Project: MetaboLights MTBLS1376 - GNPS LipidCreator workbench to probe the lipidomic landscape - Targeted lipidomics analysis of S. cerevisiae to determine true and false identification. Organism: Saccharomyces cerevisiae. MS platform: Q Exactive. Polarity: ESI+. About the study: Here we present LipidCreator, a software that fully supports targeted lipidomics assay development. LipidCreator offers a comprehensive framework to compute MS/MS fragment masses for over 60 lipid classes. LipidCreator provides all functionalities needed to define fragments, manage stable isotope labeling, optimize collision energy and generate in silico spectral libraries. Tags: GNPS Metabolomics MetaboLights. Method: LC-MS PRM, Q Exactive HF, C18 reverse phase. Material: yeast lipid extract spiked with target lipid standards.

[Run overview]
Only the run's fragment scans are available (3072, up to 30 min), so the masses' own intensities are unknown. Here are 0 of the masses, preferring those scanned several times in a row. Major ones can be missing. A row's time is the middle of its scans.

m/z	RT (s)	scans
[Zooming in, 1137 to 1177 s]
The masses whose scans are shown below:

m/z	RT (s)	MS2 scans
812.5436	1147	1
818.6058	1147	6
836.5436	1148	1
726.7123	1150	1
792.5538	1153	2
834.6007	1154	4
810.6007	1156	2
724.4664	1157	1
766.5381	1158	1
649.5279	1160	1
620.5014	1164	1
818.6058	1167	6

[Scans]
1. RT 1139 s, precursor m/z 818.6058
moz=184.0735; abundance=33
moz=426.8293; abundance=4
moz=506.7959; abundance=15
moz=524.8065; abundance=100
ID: Tentative composition C48H85NO7P+. The call may need more than this one scan. Much of the strong signal is not assigned to this ion.

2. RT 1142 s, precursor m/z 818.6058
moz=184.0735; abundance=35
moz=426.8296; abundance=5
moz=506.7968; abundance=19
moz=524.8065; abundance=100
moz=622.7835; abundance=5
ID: Tentative composition C48H85NO7P+. The call may need more than this one scan. Much of the strong signal is not assigned to this ion.

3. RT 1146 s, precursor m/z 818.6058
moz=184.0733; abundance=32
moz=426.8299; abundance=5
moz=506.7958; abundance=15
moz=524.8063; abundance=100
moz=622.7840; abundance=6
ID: Tentative composition C48H85NO7P+. The call may need more than this one scan. Much of the strong signal is not assigned to this ion.

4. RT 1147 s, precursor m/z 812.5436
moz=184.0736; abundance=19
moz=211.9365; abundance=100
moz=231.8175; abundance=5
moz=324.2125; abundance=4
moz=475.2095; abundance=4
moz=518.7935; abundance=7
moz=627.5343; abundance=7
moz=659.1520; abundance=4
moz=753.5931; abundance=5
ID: Tentative composition C44H79NO10P+. This scan alone may not settle the call.

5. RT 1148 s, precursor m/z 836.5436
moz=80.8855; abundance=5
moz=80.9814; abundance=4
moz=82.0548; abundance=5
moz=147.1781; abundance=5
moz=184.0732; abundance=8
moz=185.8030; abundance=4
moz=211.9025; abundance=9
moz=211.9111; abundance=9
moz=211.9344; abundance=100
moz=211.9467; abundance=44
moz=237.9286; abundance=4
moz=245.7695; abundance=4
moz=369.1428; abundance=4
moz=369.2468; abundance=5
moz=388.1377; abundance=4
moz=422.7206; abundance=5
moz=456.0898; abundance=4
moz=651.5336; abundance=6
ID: Tentative composition C46H79NO10P+.

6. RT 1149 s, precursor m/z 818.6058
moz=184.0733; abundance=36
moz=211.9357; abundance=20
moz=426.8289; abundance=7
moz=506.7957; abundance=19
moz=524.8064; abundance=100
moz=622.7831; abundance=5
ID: Tentative composition C48H85NO7P+. The call may need more than this one scan. Much of the strong signal is not assigned to this ion.

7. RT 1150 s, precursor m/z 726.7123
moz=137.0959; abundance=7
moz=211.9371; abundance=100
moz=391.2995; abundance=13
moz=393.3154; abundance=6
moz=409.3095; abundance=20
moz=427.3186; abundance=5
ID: Tentative composition C49H92NO2+. Much of the strong signal is not assigned to this ion.

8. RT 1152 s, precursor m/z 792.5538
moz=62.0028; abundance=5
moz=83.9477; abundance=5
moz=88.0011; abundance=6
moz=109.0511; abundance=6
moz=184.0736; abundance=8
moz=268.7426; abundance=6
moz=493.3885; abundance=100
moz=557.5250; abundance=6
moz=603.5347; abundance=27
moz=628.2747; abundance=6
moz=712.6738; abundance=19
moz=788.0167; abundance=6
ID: Tentative composition C45H79NO8P+. This scan alone may not settle the call. Confidence 0.73.
Assigned peaks:
62.0028: C4N+
493.3885: C30H53O5+
603.5347: C39H71O4+

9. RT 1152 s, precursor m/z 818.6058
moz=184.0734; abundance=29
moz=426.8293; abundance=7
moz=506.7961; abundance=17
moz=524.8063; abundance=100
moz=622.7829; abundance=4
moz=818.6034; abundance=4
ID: Tentative composition C48H85NO7P+. The call may need more than this one scan. Much of the strong signal is not assigned to this ion.

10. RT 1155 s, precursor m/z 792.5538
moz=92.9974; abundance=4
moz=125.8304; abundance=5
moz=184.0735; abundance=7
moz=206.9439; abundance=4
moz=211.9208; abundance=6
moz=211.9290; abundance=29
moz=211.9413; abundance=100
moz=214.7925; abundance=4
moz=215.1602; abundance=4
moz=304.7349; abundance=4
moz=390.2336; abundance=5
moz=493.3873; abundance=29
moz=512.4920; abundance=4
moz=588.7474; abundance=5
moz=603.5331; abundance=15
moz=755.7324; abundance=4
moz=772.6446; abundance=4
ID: Tentative composition C45H79NO8P+. Much of the strong signal is not assigned to this ion.

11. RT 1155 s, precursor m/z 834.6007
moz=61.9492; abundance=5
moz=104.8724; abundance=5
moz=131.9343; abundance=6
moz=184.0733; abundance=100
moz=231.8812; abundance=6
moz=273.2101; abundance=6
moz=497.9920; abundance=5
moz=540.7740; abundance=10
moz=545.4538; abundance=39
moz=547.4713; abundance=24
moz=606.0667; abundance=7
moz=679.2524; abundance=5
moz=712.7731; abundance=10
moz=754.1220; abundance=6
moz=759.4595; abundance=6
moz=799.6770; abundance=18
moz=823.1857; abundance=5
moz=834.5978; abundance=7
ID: Fragments are those of a phosphatidylcholine. Mass fits PC 40:6, C48H84NO8P, as [M+H]+.
Assigned peaks:
547.4713: C35H63O4+
834.5978: precursor

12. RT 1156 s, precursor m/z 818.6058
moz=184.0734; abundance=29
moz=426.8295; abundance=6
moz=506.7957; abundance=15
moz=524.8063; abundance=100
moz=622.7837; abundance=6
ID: Tentative composition C48H85NO7P+. The call may need more than this one scan. Much of the strong signal is not assigned to this ion.

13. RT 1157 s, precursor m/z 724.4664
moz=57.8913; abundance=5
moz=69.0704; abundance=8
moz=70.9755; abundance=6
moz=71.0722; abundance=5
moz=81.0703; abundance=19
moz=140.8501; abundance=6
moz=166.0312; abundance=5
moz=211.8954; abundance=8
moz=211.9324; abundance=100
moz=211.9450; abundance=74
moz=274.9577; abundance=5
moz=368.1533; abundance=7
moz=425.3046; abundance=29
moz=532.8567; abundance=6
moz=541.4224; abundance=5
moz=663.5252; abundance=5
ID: Small ions: 81.0703 C6H9+, 69.0704 C5H9+.

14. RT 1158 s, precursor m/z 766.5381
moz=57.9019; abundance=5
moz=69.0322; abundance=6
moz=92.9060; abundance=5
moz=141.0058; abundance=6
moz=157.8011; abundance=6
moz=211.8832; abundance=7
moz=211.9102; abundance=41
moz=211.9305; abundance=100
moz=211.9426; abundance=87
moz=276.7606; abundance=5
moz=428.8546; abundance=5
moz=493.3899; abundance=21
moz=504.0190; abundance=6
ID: Tentative composition C43H77NO8P+. This scan alone may not settle the call. Much of the strong signal is not assigned to this ion.

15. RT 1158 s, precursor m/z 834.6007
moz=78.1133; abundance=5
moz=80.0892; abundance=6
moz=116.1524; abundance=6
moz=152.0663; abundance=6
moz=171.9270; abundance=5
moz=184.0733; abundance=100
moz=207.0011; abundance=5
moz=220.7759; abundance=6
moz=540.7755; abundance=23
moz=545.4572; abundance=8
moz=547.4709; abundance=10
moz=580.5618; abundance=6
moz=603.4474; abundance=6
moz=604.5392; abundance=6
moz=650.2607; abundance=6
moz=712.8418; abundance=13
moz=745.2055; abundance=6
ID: [M+H]+ of PC 40:6, C48H84NO8P (rule-based lipid annotation).
Assigned peaks:
545.4572: C35H61O4+

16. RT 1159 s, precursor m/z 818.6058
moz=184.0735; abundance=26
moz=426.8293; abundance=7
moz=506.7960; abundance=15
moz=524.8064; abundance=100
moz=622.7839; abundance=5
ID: Tentative composition C48H85NO7P+. The call may need more than this one scan. Much of the strong signal is not assigned to this ion.

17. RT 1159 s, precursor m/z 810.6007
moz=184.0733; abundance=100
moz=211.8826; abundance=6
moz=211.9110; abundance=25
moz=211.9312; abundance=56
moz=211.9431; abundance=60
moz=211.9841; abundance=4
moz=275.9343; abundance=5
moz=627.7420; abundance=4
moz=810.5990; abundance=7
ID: PC 38:4, C46H84NO8P, [M+H]+; phosphatidylcholine by its class-specific fragments.

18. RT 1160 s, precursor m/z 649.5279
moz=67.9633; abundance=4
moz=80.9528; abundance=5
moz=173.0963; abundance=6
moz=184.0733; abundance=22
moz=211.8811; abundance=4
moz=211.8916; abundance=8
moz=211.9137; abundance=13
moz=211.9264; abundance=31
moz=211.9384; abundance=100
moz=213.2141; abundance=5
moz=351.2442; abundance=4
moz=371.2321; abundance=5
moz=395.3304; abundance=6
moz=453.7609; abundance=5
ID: Tentative composition C35H74N2O6P+. This scan alone may not settle the call. Much of the strong signal is not assigned to this ion.

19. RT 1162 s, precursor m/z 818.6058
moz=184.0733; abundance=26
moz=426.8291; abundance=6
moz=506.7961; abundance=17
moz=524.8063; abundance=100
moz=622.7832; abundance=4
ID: Tentative composition C48H85NO7P+. The call may need more than this one scan. Much of the strong signal is not assigned to this ion.

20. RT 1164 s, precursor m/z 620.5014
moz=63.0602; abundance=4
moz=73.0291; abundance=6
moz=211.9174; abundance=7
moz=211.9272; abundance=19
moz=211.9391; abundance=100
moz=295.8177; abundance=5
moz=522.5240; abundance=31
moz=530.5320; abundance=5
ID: Composition C34H71NO6P+; not identified further. Much of the strong signal is not assigned to this ion.

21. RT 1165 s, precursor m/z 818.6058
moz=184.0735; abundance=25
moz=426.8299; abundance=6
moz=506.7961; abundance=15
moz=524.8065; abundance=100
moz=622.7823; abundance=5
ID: Tentative composition C48H85NO7P+. The call may need more than this one scan. Much of the strong signal is not assigned to this ion.

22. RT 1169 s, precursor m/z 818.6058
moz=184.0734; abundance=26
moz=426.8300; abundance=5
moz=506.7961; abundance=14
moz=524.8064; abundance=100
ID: Tentative composition C48H85NO7P+. The call may need more than this one scan. Much of the strong signal is not assigned to this ion.

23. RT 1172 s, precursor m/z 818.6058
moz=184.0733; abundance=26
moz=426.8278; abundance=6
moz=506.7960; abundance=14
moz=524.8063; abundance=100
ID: Tentative composition C48H85NO7P+. The call may need more than this one scan. Much of the strong signal is not assigned to this ion.

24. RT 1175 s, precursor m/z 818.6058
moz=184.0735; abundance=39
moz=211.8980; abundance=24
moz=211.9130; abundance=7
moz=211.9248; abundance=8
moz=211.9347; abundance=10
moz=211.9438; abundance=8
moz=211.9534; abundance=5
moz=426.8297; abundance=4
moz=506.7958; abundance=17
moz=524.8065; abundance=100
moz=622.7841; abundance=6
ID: Tentative composition C48H85NO7P+. The call may need more than this one scan. Much of the strong signal is not assigned to this ion.

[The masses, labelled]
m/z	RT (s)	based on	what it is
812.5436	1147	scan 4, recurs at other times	tentatively C44H79NO10P+ (perhaps background, or a peak's tail)
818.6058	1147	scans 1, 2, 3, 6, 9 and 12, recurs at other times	tentatively C48H85NO7P+ (the spectrum may be mixed) (perhaps background, or a peak's tail)
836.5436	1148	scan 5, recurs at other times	tentatively C46H79NO10P+ (perhaps background, or a peak's tail)
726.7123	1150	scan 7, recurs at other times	tentatively C49H92NO2+ (the spectrum may be mixed) (perhaps background, or a peak's tail)
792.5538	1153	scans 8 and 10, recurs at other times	tentatively C45H79NO8P+ (perhaps background, or a peak's tail)
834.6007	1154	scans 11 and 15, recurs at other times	PC 40:6, C48H84NO8P [M+H]+ (perhaps background, or a peak's tail)
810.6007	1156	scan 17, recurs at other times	PC 38:4, C46H84NO8P [M+H]+ (perhaps background, or a peak's tail)
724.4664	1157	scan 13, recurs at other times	no label (perhaps background, or a peak's tail)
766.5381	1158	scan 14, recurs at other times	tentatively C43H77NO8P+ (the spectrum may be mixed) (perhaps background, or a peak's tail)
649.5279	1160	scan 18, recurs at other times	tentatively C35H74N2O6P+ (the spectrum may be mixed) (perhaps background, or a peak's tail)
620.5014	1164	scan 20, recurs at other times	probably C34H71NO6P+ (the spectrum may be mixed) (perhaps background, or a peak's tail)
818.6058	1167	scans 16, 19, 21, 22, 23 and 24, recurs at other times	tentatively C48H85NO7P+ (the spectrum may be mixed) (perhaps background, or a peak's tail)